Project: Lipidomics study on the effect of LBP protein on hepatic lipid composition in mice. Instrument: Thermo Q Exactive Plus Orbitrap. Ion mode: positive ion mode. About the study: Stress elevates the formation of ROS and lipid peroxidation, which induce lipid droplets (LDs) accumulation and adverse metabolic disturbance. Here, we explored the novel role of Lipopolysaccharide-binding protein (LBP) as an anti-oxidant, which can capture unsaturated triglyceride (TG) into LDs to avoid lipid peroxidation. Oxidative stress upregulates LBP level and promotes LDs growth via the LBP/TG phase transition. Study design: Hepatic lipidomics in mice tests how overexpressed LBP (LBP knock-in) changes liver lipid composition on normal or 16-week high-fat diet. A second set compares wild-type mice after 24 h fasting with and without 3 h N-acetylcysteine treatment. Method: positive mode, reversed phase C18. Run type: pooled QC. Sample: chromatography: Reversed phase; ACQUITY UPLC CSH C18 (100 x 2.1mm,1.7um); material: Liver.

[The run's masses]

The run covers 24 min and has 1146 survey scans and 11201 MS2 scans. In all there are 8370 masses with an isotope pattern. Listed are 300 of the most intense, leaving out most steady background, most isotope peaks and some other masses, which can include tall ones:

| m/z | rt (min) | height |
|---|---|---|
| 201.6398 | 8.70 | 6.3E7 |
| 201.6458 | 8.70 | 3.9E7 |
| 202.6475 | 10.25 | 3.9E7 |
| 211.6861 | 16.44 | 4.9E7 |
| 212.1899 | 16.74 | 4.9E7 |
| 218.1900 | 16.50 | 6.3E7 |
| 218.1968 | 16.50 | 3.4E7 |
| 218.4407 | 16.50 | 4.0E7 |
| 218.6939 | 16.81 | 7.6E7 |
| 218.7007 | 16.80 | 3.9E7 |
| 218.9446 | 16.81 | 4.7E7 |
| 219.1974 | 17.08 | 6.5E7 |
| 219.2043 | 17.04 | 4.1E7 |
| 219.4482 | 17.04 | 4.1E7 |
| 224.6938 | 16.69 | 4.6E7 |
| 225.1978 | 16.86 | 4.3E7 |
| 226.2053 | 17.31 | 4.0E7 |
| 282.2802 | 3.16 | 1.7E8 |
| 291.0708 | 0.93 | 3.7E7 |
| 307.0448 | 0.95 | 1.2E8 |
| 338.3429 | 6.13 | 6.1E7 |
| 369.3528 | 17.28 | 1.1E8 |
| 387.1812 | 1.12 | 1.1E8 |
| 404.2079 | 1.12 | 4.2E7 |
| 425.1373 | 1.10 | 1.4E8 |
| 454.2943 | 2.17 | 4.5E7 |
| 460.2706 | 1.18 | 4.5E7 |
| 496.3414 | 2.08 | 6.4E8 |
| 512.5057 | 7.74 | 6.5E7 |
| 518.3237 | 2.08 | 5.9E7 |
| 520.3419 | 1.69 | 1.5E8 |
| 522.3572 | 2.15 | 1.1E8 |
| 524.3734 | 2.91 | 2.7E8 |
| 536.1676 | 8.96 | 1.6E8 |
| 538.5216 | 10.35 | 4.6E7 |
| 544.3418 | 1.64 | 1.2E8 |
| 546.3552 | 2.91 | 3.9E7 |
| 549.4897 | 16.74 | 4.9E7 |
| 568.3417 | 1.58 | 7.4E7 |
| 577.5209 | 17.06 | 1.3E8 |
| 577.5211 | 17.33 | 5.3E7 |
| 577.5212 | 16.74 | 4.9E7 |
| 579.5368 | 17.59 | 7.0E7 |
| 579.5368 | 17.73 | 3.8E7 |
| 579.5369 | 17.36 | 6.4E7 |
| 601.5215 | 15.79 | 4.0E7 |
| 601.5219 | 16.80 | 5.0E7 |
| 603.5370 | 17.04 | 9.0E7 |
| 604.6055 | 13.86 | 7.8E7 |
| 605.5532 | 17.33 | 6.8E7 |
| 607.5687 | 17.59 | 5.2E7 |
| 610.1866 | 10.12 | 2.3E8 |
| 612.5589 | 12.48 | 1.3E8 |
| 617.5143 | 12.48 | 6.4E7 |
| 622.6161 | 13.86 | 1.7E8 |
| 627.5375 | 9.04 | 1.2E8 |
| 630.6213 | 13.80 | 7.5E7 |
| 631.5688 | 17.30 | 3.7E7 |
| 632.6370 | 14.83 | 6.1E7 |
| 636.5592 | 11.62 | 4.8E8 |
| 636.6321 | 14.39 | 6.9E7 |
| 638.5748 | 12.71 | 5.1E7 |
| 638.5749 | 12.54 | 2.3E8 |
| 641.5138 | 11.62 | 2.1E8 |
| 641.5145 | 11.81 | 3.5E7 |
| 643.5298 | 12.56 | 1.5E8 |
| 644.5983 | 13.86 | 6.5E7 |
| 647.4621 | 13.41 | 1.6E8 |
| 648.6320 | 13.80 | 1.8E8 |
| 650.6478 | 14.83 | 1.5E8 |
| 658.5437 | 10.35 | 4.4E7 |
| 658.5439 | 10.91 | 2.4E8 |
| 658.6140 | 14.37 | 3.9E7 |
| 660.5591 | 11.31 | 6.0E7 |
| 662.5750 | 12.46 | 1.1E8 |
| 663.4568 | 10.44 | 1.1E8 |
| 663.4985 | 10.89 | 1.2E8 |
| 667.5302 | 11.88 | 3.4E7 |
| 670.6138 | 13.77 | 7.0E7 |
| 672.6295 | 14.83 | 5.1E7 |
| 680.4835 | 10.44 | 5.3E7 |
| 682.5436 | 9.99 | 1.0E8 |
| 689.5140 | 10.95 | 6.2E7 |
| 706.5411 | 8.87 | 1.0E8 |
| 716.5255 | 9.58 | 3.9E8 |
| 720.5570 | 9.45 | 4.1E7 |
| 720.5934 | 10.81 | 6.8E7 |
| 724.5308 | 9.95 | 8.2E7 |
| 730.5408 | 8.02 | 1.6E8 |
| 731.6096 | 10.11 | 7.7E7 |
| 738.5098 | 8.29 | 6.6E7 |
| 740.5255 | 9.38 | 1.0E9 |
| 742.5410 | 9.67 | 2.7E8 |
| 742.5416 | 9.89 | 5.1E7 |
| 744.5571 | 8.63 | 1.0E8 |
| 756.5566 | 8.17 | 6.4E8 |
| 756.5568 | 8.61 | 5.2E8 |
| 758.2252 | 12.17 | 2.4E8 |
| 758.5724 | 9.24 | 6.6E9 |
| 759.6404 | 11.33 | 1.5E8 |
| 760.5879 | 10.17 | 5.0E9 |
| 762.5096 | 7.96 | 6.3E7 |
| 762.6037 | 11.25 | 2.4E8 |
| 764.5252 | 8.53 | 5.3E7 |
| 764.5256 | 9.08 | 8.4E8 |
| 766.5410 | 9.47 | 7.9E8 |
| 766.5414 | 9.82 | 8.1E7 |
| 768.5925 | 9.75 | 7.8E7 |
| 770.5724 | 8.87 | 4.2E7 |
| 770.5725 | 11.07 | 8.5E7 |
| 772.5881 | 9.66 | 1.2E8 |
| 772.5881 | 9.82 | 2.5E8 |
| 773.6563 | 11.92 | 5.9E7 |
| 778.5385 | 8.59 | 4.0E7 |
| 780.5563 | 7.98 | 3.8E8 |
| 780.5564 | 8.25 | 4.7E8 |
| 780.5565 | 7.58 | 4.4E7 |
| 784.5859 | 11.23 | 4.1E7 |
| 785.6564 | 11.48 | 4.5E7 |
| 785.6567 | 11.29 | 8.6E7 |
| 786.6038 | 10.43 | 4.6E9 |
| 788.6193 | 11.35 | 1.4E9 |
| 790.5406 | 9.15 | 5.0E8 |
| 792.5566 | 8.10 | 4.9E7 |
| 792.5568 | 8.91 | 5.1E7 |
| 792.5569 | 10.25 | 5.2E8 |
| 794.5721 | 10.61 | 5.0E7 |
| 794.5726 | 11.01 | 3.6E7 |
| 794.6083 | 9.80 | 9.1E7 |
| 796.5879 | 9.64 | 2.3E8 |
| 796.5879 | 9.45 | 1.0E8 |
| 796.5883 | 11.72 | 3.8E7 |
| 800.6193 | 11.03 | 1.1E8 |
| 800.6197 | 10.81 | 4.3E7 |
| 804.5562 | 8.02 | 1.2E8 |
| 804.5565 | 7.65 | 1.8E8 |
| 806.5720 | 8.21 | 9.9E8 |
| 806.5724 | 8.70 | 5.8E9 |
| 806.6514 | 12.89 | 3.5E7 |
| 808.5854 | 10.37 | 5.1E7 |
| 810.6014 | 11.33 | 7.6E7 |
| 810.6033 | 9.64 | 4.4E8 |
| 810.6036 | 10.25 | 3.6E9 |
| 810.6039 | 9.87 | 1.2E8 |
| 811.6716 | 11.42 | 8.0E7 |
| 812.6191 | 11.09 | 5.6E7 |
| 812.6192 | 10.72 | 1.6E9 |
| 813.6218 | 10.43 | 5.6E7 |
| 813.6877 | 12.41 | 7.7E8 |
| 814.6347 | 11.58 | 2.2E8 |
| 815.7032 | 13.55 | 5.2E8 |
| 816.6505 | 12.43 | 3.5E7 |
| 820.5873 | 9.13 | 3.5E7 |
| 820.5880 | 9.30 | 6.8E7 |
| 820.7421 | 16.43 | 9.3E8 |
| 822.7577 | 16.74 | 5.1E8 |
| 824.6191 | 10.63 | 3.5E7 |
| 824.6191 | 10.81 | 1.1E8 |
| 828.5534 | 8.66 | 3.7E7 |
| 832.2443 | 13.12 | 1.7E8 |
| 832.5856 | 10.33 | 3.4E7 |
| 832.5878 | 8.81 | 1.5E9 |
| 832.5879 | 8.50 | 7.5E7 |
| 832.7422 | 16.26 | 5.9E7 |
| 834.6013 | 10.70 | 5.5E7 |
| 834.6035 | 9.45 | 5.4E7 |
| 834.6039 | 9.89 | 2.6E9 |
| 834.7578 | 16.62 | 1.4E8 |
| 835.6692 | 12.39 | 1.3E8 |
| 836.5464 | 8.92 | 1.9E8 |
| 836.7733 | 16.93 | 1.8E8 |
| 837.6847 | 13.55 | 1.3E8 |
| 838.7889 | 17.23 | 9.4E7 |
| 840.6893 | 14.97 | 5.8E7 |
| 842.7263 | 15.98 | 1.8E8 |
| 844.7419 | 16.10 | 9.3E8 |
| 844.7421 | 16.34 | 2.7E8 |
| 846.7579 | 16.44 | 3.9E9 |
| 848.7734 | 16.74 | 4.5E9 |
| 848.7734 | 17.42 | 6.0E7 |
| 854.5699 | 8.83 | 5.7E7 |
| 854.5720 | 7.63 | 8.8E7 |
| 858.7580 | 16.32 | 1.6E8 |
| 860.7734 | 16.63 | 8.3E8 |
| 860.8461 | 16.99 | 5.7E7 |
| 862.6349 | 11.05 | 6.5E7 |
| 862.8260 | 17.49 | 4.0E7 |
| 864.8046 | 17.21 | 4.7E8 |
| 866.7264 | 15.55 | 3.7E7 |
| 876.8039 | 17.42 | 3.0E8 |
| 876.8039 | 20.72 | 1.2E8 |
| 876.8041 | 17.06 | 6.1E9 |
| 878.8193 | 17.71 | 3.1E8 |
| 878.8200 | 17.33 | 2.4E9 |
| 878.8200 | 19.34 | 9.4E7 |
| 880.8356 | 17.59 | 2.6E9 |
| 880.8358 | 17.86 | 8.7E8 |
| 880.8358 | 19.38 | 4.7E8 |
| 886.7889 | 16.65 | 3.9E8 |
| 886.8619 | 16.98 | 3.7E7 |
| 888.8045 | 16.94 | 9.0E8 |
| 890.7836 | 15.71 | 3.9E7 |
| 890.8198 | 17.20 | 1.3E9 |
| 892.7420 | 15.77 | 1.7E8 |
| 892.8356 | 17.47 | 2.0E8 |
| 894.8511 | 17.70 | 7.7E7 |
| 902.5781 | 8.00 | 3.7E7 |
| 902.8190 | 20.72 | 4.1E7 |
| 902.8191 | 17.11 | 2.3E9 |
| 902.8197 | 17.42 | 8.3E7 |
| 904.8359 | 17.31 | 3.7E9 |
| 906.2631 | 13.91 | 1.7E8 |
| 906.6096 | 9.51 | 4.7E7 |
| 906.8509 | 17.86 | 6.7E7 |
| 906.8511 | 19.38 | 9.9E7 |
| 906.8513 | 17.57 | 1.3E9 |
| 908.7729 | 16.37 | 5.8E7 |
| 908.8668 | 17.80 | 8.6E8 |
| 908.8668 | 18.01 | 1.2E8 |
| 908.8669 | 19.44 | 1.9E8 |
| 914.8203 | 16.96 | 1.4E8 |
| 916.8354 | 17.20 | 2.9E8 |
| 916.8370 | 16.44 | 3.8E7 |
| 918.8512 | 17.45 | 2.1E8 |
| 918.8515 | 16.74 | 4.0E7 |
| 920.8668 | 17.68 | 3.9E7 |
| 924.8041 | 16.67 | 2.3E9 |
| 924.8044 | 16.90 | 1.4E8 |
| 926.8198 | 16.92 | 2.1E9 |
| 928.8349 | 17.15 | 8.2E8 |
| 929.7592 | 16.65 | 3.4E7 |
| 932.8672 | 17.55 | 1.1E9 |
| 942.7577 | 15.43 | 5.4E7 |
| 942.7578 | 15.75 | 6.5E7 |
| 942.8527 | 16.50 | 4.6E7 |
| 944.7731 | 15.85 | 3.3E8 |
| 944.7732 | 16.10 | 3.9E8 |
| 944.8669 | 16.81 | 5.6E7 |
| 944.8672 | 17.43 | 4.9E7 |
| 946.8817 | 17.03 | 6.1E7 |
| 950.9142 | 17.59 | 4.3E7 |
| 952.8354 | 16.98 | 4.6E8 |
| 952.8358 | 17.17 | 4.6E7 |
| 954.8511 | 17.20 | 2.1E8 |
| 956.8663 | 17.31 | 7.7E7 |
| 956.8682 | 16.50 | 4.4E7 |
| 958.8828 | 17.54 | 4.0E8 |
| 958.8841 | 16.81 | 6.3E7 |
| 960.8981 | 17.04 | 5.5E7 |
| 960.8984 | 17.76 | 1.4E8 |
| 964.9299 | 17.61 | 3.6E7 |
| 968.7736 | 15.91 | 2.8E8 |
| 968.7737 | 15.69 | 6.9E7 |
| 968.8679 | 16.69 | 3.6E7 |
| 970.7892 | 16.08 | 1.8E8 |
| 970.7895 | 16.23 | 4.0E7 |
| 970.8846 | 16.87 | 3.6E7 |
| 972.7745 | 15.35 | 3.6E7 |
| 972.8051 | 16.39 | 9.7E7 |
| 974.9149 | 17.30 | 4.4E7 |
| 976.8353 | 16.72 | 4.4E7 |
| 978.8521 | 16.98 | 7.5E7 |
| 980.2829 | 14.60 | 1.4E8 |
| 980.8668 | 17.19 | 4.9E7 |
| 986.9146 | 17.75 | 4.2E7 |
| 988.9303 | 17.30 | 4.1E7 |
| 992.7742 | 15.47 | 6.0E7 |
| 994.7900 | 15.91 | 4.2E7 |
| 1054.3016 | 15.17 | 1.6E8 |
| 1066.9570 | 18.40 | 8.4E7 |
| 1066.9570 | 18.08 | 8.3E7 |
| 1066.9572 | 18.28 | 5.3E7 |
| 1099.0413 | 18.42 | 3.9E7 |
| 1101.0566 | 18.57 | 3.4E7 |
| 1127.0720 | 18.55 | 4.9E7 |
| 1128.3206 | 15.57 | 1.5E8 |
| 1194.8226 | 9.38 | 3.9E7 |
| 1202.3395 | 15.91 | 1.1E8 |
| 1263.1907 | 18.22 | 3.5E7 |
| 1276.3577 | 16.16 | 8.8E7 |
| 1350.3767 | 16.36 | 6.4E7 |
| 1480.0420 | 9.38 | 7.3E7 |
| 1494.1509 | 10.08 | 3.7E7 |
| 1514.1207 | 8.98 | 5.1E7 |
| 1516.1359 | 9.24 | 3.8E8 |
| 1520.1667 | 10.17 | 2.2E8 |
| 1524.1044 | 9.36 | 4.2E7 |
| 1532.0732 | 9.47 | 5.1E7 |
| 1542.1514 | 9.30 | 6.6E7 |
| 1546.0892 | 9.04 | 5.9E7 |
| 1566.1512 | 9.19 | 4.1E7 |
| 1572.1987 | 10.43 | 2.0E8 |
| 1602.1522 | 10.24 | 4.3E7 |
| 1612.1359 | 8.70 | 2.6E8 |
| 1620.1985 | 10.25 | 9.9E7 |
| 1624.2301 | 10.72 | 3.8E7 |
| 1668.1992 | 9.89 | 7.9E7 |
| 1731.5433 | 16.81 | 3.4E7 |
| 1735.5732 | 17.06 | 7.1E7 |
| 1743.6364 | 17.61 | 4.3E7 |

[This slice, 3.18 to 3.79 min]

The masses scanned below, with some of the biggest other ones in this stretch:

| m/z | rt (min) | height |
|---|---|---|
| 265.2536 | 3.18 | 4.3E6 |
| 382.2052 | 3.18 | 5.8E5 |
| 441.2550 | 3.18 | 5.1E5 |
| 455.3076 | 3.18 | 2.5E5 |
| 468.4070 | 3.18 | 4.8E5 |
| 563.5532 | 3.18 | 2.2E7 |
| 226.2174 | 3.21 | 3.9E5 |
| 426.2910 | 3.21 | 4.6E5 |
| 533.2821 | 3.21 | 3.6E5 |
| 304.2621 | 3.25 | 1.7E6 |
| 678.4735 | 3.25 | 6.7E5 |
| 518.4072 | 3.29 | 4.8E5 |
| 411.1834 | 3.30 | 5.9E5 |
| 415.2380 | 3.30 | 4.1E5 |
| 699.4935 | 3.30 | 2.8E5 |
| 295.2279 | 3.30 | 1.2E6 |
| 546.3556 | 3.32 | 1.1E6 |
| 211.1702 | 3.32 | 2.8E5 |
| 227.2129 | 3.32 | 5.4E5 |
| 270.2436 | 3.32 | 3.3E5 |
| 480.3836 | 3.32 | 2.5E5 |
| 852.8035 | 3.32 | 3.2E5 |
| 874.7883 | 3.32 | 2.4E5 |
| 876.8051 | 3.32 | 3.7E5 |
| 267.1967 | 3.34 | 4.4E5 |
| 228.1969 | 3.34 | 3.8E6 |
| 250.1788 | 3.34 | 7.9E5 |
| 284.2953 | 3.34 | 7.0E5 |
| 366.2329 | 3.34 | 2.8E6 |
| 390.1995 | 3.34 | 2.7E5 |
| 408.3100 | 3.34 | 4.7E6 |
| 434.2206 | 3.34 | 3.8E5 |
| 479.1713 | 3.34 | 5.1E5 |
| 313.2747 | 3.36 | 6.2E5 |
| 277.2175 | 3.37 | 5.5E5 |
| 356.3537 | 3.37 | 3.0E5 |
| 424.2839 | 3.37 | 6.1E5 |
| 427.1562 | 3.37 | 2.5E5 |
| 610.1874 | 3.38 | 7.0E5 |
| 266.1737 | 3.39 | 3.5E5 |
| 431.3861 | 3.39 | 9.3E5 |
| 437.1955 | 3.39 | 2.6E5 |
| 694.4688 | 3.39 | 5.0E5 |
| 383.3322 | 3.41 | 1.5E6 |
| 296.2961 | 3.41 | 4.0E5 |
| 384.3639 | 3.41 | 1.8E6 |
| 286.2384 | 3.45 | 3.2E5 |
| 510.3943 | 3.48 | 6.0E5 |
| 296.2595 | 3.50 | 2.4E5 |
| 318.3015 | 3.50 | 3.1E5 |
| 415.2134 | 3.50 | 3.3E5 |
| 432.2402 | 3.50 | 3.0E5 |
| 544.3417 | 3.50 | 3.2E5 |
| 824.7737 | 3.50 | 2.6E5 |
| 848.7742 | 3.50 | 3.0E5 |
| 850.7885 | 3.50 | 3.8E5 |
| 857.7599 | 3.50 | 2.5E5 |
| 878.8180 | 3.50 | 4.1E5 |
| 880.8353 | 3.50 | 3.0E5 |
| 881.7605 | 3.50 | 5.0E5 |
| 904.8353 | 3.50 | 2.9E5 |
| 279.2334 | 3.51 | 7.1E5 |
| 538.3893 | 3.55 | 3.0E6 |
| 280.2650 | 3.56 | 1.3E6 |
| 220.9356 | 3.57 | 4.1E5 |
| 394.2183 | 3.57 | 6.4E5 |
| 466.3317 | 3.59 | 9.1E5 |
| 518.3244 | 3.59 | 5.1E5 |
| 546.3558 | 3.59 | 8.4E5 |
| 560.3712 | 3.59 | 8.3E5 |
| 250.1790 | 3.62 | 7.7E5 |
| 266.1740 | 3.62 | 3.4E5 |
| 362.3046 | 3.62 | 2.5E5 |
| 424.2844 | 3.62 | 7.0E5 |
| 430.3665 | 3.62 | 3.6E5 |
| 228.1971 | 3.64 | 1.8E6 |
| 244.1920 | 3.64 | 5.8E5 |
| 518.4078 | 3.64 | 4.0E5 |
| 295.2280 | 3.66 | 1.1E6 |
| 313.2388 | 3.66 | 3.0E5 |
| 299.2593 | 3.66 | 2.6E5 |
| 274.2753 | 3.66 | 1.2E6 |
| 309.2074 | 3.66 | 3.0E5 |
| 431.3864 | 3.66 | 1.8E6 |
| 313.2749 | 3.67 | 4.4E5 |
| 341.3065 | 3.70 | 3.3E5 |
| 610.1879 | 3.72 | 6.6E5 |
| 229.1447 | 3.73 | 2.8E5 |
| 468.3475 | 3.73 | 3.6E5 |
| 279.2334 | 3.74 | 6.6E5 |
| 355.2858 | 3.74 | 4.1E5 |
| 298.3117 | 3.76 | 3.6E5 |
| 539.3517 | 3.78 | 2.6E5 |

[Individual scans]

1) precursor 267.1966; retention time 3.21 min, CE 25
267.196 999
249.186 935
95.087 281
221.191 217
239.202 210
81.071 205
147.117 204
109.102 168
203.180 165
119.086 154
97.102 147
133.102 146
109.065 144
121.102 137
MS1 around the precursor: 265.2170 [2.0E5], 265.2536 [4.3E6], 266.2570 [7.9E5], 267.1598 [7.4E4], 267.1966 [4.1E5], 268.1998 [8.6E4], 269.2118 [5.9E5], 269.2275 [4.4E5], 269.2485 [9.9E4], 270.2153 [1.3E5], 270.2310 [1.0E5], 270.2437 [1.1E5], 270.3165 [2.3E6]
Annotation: Losses from the precursor: CO to 239.202, CH2O2 to 221.191, CH2O2 + H2O to 203.180. Fragments with one fitting formula: 133.102 C10H13+, 121.102 C9H13+, 119.086 C9H11+, 109.102 C8H13+, 97.102 C7H13+, 95.087 C7H11+, 81.071 C6H9+. Formula: undetermined. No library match.

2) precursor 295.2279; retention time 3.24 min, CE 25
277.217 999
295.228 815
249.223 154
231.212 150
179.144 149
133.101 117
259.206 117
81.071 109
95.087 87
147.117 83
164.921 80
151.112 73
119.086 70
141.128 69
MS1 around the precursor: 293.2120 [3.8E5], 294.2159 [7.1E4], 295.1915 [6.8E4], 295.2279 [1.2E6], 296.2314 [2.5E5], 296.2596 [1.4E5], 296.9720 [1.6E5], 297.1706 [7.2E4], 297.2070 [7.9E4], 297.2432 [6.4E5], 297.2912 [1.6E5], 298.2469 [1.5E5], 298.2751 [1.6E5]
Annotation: Ion formula C18H31O3+; adduct and structure open.

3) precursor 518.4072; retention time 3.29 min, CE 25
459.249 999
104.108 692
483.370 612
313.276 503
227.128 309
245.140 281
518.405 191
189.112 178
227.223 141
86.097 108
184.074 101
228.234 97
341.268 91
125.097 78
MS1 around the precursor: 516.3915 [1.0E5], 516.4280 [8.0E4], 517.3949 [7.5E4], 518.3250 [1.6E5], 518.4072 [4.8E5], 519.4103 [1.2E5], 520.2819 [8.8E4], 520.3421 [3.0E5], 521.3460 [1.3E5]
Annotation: Ion formula C28H56NO7+; adduct and structure open. Likely class: Glycerolipids. This scan alone may not settle the call.
Peaks:
  125.097 C8H13O+
  228.234 C14H30NO+
  245.140 C12H21O5+
  313.276 C19H37O3+
  483.370 C28H51O6+ (loss of H2O + NH3)
  518.405 C28H56NO7+ (precursor)

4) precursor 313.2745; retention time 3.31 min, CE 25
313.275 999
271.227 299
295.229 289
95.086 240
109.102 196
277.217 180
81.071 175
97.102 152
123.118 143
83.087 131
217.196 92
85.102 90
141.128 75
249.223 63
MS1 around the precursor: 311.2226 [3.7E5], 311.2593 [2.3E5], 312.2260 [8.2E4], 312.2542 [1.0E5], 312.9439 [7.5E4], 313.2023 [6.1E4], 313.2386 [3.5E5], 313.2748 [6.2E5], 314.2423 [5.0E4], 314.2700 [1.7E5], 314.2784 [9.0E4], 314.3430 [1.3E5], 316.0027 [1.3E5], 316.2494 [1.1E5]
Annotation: Ion formula C19H37O3+; adduct and structure open.
Peaks:
  81.071 C6H9+
  83.087 C6H11+
  85.102 C6H13+
  95.086 C7H11+
  97.102 C7H13+
  109.102 C8H13+
  123.118 C9H15+
  141.128 C9H17O+
  217.196 C16H25+
  249.223 C17H29O+
  313.275 C19H37O3+ (precursor)

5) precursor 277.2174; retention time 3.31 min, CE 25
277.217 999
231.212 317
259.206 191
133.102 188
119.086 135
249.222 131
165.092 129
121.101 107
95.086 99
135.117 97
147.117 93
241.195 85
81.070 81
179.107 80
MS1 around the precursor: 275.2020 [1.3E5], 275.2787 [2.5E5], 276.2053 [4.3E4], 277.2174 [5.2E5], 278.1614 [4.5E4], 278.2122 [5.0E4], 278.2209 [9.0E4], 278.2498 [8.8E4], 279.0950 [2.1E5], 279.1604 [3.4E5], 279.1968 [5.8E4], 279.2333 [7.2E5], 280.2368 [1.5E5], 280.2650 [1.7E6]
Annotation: Losses from the precursor: CO to 249.222, CH2O2 to 231.212. Fragments with one fitting formula: 133.102 C10H13+, 121.101 C9H13+, 119.086 C9H11+, 95.086 C7H11+, 81.070 C6H9+. Formula: undetermined. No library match.

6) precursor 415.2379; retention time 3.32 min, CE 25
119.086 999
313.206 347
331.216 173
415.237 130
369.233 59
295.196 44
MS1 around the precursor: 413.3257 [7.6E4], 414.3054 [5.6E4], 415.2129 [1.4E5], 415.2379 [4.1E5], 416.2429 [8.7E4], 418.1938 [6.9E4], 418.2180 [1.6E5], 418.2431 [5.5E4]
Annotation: Fragments with one fitting formula: 119.086 C9H11+. Formula candidates: C20H36N2O5P+ 0.14. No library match.

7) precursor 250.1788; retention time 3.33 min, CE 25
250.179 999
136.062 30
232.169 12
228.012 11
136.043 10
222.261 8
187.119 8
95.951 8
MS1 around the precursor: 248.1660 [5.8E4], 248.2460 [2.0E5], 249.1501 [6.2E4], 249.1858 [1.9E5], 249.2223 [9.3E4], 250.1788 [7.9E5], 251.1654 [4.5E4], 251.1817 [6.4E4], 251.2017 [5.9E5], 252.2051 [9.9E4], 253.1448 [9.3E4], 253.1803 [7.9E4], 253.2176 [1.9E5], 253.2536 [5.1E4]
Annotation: Ion formula C13H25NNaO2+; adduct and structure open. Another ion of the same compound would help confirm this.

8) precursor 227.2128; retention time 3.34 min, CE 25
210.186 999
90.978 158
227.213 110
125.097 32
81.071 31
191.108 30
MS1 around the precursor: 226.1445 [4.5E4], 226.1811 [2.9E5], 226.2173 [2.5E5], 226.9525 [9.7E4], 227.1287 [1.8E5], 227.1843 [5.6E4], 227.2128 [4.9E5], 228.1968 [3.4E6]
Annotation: Tentative composition C13H27N2O+.
Peaks:
  210.186 C13H24NO+ (loss of NH3)
  227.213 C13H27N2O+ (precursor)

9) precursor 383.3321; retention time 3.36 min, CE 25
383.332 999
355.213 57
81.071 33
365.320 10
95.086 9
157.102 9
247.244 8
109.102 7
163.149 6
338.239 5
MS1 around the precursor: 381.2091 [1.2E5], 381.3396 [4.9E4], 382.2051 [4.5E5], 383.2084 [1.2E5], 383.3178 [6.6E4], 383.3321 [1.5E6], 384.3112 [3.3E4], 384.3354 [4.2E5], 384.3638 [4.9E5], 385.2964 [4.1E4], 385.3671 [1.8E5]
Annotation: Ion formula C27H43O+; adduct and structure open. Likely class: Steroids and steroid derivatives.
Chance of each structure:
  3,5-cholestadien-7-one, CC(C)CCCC(C)C1CCC2C3C(=O)C=C4C=CCCC4(C)C3CCC12C as [M+H]+ (0.37)
  CC(C)CCCC(C)C1CCC2C3=CC=C4CC(=O)CCC4(C)C3CCC21C as [M+H]+ (0.10)
  CC(C)CCCC(C)C1CCC2C3C(C=O)=C4C=CCCC4(C)C3CCC12C as [M+H]+ (0.08)
  CC1=C(C#CC2=CCCC3(C)C2CCC3C(C)CCCC(C)C)CC(O)CC1 as [M+H]+ (0.07)
  7-Oxocholesterol, CC(C)CCCC(C)C1CCC2C3C(=O)C=C4CC(O)CCC4(C)C3CCC12C as [M+H-H2O]+ (0.03)
  something else (0.35)
Peaks:
  81.071 C6H9+
  95.086 C7H11+
  109.102 C8H13+
  157.102 C12H13+
  163.149 C12H19+
  247.244 C18H31+
  383.332 C27H43O+ (precursor)

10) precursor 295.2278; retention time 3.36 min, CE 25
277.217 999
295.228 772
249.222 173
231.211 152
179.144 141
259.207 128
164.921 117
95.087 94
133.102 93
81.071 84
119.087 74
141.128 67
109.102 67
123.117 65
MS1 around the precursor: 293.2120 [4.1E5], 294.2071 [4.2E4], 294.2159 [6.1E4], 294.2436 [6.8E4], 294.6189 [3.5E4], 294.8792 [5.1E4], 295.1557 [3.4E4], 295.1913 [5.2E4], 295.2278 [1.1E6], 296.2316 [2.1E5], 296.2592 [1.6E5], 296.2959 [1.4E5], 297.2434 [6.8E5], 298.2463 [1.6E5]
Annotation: Ion C18H31O3+, likely [M+H]+ of C18H30O3; structure open.

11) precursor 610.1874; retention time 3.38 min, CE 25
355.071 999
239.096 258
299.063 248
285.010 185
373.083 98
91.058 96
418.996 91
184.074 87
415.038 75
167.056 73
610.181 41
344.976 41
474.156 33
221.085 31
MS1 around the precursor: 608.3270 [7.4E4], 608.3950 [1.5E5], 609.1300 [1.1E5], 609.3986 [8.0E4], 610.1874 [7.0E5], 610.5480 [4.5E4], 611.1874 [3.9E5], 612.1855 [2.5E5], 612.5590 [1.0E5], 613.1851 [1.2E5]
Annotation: Reads as siloxane background ion.

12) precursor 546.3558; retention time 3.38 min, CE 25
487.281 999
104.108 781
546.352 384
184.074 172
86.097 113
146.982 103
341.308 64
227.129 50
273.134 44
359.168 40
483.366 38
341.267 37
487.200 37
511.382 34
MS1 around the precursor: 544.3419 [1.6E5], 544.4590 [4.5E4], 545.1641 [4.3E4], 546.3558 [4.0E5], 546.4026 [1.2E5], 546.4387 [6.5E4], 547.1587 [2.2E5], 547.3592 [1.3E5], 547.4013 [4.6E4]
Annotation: Ion formula C26H54NNaO7P+; adduct and structure open. Likely class: Glycerophospholipids.
Peaks:
  86.097 C5H12N+
  104.108 C5H14NO+
  146.982 C2H5NaO4P+
  227.129 C12H19O4+
  341.308 C21H41O3+
  546.352 C26H54NNaO7P+ (precursor)

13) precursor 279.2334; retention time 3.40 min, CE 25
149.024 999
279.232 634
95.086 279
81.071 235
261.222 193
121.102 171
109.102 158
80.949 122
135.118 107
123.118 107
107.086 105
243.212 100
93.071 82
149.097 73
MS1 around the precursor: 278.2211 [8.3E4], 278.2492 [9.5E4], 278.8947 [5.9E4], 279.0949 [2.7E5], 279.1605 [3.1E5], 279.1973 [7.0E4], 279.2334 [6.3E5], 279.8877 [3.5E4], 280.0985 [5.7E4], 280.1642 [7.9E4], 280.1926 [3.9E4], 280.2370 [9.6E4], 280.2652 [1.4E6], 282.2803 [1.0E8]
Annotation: Ion formula C18H31O2+; adduct and structure open. The spectrum may be mixed.

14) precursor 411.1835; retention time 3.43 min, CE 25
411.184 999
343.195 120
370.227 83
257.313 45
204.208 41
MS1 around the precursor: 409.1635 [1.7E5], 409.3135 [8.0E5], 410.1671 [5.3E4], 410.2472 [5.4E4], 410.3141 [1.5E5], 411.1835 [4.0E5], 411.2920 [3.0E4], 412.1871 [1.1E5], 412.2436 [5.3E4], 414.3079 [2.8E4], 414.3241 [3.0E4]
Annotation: Tentative composition C25H23N4O2+.

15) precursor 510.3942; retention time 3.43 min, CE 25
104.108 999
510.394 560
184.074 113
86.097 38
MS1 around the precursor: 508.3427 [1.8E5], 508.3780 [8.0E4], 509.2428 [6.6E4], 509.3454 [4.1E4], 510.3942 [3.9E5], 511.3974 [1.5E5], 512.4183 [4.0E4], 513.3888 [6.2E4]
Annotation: Likely the lipid LPC O-18:0 (C26H56NO6P, [M+H]+).
Peaks:
  104.108 C5H14NO+
  184.074 C5H15NO4P+
  510.394 C26H57NO6P+ (precursor)

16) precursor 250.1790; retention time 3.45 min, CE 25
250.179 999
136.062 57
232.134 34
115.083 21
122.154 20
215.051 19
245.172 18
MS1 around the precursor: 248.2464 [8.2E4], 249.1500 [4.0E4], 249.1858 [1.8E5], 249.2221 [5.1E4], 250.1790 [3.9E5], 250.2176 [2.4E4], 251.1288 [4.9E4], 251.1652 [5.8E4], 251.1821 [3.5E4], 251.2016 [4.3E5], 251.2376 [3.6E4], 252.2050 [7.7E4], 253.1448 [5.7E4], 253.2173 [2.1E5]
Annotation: Ion formula C13H25NNaO2+; adduct and structure open. Another ion of the same compound would help confirm this.

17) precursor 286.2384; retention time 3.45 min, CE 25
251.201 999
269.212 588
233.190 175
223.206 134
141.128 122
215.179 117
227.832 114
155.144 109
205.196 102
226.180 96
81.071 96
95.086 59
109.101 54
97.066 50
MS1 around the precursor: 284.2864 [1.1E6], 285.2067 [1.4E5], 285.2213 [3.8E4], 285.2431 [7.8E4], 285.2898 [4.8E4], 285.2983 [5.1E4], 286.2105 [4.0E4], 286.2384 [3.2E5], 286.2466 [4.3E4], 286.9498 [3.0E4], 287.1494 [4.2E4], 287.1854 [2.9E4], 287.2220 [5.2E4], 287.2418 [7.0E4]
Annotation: Ion C16H32NO3+, likely [M+NH4]+ of C16H28O3; structure open.

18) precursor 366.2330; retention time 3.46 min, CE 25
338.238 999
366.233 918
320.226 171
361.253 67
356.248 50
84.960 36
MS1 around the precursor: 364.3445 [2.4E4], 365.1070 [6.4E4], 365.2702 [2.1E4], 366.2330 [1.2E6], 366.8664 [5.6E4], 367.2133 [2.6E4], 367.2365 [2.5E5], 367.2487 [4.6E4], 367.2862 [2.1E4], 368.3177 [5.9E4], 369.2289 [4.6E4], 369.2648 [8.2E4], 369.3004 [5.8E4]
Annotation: Formula candidates: C19H33N3O2P+ 0.41. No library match.

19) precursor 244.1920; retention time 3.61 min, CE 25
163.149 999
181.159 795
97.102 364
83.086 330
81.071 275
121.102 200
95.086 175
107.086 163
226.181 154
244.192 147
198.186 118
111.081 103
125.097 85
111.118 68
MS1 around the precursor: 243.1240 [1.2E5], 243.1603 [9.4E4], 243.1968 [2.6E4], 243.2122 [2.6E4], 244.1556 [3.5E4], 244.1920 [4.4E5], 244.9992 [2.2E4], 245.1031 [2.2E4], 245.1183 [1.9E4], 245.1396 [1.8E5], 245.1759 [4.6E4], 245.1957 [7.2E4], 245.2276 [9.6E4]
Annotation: Ion formula C13H26NO3+; adduct and structure open.
Peaks:
  81.071 C6H9+
  83.086 C6H11+
  95.086 C7H11+
  97.102 C7H13+
  107.086 C8H11+
  111.081 C7H11O+
  111.118 C8H15+
  121.102 C9H13+
  125.097 C8H13O+
  163.149 C12H19+
  181.159 C12H21O+ (loss of CH5NO2)
  198.186 C12H24NO+ (loss of CH2O2)
  244.192 C13H26NO3+ (precursor)

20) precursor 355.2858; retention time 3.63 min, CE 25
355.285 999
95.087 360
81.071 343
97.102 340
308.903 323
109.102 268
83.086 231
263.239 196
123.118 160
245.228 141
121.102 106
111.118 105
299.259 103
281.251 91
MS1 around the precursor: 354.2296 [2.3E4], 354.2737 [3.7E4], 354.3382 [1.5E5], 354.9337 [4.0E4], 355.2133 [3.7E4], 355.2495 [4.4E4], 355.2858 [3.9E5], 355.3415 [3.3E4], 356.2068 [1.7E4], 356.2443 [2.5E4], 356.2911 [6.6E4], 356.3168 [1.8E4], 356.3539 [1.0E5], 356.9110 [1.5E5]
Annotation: Level 3: C21H38O4 | [M+H]+ | MG 18:2 or isomer. The chain is known only by its carbons and double bonds. Compound class: monoacylglycerol.
Peaks:
  81.071 C6H9+
  83.086 C6H11+
  95.087 C7H11+
  97.102 C7H13+
  109.102 C8H13+
  111.118 C8H15+
  121.102 C9H13+
  123.118 C9H15+
  245.228 C18H29+
  263.239 C18H31O+ (loss of C3H8O3)
  355.285 C21H39O4+ (precursor)

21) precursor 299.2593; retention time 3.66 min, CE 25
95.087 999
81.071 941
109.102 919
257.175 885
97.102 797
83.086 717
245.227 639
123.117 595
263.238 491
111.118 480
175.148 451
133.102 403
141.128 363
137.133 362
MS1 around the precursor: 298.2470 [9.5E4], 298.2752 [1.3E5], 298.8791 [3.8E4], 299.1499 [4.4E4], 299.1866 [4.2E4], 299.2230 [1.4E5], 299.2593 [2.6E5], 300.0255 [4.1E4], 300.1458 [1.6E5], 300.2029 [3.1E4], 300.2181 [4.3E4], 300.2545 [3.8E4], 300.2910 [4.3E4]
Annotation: Ion C18H35O3+, likely [M+H]+ of C18H34O3; structure open. The spectrum may be mixed.
Chance of each structure for C18H34O3 [M+H]+:
  FA 18:1+1O, CCCCCCCCC1OC1CCCCCCCC(=O)O (0.11)
  10-Oxooctadecanoic acid, CCCCCCCCC(=O)CCCCCCCCC(=O)O (0.05)
  12-Oxooctadecanoic acid, CCCCCCC(=O)CCCCCCCCCCC(=O)O (0.04)
  something else (0.80)
Peaks:
  81.071 C6H9+
  83.086 C6H11+
  95.087 C7H11+
  97.102 C7H13+
  109.102 C8H13+
  111.118 C8H15+
  123.117 C9H15+
  133.102 C10H13+
  137.133 C10H17+
  141.128 C9H17O+

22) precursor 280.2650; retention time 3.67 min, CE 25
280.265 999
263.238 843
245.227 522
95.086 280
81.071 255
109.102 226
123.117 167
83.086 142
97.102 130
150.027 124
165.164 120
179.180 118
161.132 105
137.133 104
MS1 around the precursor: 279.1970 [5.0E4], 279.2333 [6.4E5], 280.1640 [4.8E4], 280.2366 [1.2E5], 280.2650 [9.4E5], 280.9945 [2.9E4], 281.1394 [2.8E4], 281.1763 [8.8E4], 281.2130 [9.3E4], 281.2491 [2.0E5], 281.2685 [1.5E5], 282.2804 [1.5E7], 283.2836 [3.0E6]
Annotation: Likely the lipid FA 18:2 amide (C18H33NO, [M+H]+).
Peaks:
  81.071 C6H9+
  83.086 C6H11+
  95.086 C7H11+
  97.102 C7H13+
  109.102 C8H13+
  123.117 C9H15+
  137.133 C10H17+
  179.180 C13H23+
  245.227 C18H29+ (loss of H2O + NH3)
  263.238 C18H31O+ (loss of NH3)
  280.265 C18H34NO+ (precursor)

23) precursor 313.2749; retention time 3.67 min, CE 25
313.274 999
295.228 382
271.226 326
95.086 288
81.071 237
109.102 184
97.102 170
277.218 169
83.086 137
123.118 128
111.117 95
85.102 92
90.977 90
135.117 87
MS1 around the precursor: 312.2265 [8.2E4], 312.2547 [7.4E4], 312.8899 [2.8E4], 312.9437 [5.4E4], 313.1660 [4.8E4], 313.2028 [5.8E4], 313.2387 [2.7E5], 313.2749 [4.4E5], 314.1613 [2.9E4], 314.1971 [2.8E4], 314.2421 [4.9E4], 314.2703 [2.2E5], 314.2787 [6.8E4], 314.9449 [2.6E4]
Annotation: Ion formula C19H37O3+; adduct and structure open. Possibly formed in the source. The spectrum may be mixed.
Peaks:
  81.071 C6H9+
  83.086 C6H11+
  85.102 C6H13+
  95.086 C7H11+
  97.102 C7H13+
  109.102 C8H13+
  111.117 C8H15+
  123.118 C9H15+
  135.117 C10H15+
  313.274 C19H37O3+ (precursor)

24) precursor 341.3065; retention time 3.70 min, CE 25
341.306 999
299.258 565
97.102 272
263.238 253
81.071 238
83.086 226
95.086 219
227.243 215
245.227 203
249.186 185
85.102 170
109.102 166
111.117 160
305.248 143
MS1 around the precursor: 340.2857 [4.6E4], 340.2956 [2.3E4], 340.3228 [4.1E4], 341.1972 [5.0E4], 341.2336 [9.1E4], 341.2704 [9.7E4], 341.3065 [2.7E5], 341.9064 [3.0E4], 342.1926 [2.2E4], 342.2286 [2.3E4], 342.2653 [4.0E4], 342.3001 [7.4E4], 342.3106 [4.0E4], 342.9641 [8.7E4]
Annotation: Ion C21H41O3+, likely [M+H]+ of C21H40O3; structure open.
Peaks:
  81.071 C6H9+
  83.086 C6H11+
  85.102 C6H13+
  95.086 C7H11+
  97.102 C7H13+
  109.102 C8H13+
  111.117 C8H15+
  263.238 C18H31O+
  341.306 C21H41O3+ (precursor)

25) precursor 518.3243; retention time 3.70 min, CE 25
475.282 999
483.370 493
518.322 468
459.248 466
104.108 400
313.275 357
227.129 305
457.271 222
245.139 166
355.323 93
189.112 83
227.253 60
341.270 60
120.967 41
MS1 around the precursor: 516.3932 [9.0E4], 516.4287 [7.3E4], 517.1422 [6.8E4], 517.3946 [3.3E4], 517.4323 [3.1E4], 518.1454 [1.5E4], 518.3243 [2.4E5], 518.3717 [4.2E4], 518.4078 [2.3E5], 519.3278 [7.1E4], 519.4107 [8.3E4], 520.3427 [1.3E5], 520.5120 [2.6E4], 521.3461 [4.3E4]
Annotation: Tentatively the lipid LPC 16:0 (C24H50NO7P, [M+Na]+). The spectrum may be mixed.
Peaks:
  104.108 C5H14NO+
  227.129 C12H19O4+
  355.323 C22H43O3+
  457.271 C22H43NaO6P+ (loss of C2H7NO)
  475.282 C22H45NaO7P+ (loss of C2H5N)
  518.322 C24H50NNaO7P+ (precursor)

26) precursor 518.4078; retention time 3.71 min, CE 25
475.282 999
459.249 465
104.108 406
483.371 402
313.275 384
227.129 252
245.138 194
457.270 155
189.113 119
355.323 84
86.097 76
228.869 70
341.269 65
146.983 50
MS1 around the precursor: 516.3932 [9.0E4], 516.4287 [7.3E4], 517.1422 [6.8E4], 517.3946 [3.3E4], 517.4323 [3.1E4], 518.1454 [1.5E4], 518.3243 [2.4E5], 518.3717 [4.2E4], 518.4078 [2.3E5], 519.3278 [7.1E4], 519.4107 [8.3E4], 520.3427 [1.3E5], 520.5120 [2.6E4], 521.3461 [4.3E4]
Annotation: Tentative composition C28H56NO7+. This spectrum alone may not be enough to confirm it. The spectrum may be mixed.

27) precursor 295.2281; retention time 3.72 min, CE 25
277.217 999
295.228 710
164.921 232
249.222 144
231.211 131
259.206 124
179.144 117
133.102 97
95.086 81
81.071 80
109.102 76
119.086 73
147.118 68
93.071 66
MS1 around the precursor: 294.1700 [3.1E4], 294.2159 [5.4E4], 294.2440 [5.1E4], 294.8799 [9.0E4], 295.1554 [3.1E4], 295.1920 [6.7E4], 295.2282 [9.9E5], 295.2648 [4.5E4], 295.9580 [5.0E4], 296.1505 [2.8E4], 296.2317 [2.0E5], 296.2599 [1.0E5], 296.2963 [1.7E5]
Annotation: Ion formula C18H31O3+; adduct and structure open.

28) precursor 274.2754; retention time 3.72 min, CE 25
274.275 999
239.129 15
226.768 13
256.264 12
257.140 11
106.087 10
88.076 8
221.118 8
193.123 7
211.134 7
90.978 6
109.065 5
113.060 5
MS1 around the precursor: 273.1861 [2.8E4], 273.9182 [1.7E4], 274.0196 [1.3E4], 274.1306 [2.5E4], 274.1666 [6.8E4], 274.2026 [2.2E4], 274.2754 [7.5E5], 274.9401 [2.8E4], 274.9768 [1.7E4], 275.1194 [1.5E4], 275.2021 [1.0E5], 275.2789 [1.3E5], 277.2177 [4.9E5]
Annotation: Tentative composition C16H36NO2+.

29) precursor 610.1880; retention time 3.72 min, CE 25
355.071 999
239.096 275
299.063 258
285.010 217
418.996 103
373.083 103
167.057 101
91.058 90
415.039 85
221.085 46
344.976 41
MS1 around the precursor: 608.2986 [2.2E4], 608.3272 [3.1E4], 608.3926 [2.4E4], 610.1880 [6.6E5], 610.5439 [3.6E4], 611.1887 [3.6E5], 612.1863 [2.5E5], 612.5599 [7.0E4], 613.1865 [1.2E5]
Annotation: Reads as siloxane background ion.

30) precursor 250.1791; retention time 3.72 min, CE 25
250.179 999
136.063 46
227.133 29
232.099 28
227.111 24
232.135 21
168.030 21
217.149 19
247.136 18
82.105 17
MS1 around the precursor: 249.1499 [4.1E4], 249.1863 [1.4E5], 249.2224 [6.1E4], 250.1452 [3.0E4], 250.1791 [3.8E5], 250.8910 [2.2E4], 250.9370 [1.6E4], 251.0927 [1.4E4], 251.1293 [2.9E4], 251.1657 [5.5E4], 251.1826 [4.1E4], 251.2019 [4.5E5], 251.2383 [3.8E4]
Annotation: Ion formula C13H25NNaO2+; adduct and structure open. Another ion of the same compound would help confirm this.

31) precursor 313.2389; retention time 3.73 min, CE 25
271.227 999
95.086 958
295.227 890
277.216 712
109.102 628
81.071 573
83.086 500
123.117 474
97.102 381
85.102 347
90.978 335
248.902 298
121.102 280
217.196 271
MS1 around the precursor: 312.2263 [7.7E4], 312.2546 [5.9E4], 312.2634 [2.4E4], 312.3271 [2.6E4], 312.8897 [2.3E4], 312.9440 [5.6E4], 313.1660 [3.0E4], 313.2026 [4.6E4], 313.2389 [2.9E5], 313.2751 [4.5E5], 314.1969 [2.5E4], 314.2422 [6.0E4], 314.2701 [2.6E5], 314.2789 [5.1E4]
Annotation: Ion formula C18H33O4+; adduct and structure open. The spectrum may be mixed.
Peaks:
  81.071 C6H9+
  83.086 C6H11+
  85.102 C6H13+
  95.086 C7H11+
  97.102 C7H13+
  109.102 C8H13+
  121.102 C9H13+
  123.117 C9H15+
  217.196 C16H25+

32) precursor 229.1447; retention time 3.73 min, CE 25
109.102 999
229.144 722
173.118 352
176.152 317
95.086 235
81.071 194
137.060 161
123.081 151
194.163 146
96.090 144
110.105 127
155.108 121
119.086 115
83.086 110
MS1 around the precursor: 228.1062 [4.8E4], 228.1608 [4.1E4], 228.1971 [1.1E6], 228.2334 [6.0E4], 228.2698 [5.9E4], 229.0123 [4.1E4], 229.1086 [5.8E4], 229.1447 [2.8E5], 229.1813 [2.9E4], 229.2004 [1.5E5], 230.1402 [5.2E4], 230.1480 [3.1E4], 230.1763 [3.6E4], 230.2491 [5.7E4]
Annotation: Fragments with one fitting formula: 109.102 C8H13+, 95.086 C7H11+, 83.086 C6H11+, 81.071 C6H9+. Formula: undetermined. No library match. The spectrum may be mixed.

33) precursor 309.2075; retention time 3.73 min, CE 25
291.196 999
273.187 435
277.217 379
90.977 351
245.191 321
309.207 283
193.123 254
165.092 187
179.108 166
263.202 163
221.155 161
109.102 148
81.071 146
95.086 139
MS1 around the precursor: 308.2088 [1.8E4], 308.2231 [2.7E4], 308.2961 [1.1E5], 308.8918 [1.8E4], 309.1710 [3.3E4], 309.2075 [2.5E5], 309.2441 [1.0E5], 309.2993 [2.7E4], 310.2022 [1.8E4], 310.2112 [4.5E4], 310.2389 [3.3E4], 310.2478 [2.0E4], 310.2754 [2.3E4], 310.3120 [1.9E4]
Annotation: Ion formula C18H29O4+; adduct and structure open.

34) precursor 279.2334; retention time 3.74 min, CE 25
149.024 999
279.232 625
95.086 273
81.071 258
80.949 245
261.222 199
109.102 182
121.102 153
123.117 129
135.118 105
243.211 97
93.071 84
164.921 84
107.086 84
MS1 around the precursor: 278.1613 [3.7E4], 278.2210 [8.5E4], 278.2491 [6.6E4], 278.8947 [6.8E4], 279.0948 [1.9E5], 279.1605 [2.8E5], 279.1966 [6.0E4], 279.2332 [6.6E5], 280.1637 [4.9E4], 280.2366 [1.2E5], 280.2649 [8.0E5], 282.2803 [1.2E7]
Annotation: Fragments with one fitting formula: 135.118 C10H15+, 123.117 C9H15+, 121.102 C9H13+, 109.102 C8H13+, 107.086 C8H11+, 95.086 C7H11+, 93.071 C7H9+, 81.071 C6H9+. Formula: undetermined. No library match. The spectrum may be mixed.

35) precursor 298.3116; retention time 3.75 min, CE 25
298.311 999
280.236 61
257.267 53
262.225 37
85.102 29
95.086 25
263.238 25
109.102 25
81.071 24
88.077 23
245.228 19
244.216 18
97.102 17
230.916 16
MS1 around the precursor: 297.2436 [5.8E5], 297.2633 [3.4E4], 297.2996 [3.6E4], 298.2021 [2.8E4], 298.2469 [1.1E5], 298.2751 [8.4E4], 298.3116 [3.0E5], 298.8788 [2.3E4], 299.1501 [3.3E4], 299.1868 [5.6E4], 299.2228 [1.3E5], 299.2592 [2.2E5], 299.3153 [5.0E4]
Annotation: Tentative composition C19H40NO+. The spectrum may be mixed.

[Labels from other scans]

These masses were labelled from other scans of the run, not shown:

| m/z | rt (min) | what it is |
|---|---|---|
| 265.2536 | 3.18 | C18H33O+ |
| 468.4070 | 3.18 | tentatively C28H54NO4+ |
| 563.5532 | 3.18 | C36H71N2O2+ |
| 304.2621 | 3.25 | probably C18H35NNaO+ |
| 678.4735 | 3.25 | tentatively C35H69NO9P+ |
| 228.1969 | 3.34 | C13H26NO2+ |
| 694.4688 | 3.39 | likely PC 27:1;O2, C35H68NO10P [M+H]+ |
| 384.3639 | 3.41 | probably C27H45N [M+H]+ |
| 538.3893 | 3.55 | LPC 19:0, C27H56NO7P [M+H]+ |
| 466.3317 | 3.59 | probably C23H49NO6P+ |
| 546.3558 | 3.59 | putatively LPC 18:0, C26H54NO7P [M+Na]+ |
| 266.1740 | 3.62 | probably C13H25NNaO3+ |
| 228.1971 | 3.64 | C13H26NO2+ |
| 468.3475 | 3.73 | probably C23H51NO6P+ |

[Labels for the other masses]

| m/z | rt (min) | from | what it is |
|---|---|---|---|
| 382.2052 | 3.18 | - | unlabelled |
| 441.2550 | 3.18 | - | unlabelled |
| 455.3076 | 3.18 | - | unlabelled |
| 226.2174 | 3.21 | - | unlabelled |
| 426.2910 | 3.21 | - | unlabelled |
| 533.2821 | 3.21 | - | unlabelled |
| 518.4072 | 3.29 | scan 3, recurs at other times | probably C28H56NO7+ (perhaps background, or a peak's tail) |
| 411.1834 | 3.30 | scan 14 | tentatively C25H23N4O2+ |
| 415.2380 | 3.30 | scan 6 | unlabelled |
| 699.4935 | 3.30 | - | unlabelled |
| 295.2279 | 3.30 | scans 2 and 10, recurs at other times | probably C18H30O3 [M+H]+ (perhaps background, or a peak's tail) |
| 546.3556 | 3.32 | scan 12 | C26H54NNaO7P+ |
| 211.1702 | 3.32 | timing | probably [M+H-NH3]+ of the molecule that gives 228.1969 (C13H25NO2) |
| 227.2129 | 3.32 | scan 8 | tentatively C13H27N2O+ |
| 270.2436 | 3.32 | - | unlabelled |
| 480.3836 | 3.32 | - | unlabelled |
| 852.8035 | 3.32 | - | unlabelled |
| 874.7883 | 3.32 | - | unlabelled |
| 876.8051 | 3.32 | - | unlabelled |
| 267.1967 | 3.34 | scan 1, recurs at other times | unlabelled (perhaps background, or a peak's tail) |
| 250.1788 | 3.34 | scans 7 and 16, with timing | probably [M+Na]+ of the molecule that gives 228.1969 (C13H25NO2) |
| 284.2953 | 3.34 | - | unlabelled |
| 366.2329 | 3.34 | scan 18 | unlabelled |
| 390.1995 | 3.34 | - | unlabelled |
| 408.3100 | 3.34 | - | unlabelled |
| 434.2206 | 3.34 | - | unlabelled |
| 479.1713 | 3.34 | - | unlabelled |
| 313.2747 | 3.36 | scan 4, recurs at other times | C19H37O3+ (perhaps background, or a peak's tail) |
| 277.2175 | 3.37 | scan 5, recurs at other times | unlabelled (perhaps background, or a peak's tail) |
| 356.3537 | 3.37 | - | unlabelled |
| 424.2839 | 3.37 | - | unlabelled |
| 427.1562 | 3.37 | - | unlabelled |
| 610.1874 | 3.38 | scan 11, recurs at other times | probably a siloxane background ion (perhaps background, or a peak's tail) |
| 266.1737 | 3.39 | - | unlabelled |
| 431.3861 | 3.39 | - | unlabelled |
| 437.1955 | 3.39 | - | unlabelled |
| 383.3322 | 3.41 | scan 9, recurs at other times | C27H43O+ (perhaps background, or a peak's tail) |
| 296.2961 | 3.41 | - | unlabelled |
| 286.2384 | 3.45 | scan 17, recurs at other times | probably C16H28O3 [M+NH4]+ (perhaps background, or a peak's tail) |
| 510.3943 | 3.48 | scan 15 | likely LPC O-18:0, C26H56NO6P [M+H]+ |
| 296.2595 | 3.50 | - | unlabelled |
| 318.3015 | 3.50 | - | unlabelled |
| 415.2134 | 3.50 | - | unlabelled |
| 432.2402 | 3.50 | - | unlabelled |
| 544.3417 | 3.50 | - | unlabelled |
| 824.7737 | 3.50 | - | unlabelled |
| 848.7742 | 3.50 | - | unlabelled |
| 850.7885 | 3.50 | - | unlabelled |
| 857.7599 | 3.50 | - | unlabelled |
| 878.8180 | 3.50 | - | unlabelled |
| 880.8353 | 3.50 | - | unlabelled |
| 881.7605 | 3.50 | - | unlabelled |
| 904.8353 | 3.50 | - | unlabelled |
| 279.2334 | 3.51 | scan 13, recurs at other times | probably C18H31O2+ (the spectrum may be mixed) (perhaps background, or a peak's tail) |
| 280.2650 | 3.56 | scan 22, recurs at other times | likely FA 18:2 amide, C18H33NO [M+H]+ (perhaps background, or a peak's tail) |
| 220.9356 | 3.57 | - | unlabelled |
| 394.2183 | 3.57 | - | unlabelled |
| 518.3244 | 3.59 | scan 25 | tentatively LPC 16:0, C24H50NO7P [M+Na]+ (the spectrum may be mixed) |
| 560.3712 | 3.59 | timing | probably [M+Na]+ of the molecule that gives 538.3893 (LPC 19:0) |
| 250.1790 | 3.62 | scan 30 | probably C13H25NNaO2+ |
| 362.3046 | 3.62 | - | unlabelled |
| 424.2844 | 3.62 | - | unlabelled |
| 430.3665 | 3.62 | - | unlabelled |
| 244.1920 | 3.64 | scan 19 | C13H26NO3+ |
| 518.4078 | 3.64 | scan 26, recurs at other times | tentatively C28H56NO7+ (the spectrum may be mixed) (perhaps background, or a peak's tail) |
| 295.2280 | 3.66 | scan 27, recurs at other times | probably C18H31O3+ (perhaps background, or a peak's tail) |
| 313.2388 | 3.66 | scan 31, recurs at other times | C18H33O4+ (the spectrum may be mixed) (perhaps background, or a peak's tail) |
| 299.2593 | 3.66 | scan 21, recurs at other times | probably C18H34O3 [M+H]+ (the spectrum may be mixed) (perhaps background, or a peak's tail) |
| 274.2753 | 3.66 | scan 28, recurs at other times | tentatively C16H36NO2+ (perhaps background, or a peak's tail) |
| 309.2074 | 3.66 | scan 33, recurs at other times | probably C18H29O4+ (perhaps background, or a peak's tail) |
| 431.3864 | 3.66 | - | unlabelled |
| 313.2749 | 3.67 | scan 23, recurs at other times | C19H37O3+ (the spectrum may be mixed) (perhaps background, or a peak's tail) |
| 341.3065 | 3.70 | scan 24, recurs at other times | probably C21H40O3 [M+H]+ (perhaps background, or a peak's tail) |
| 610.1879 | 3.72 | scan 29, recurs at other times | probably a siloxane background ion (perhaps background, or a peak's tail) |
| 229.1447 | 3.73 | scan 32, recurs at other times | unlabelled (perhaps background, or a peak's tail) |
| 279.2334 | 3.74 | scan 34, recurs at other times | unlabelled (perhaps background, or a peak's tail) |
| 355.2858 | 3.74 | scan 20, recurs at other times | tentatively MG 18:2 or an isomer, C21H38O4 [M+H]+ (perhaps background, or a peak's tail) |
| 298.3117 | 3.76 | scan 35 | tentatively C19H40NO+ (the spectrum may be mixed) |
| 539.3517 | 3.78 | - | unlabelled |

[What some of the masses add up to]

- At 3.34 min, 3 masses probably come from one molecule, C13H25NO2: 228.1969 [M+H]+, 250.1788 [M+Na]+ and 211.1702 [M+H-NH3]+.
- At 3.55 min, 2 masses probably come from one molecule, LPC 19:0 (C27H56NO7P): 538.3893 [M+H]+ and 560.3712 [M+Na]+.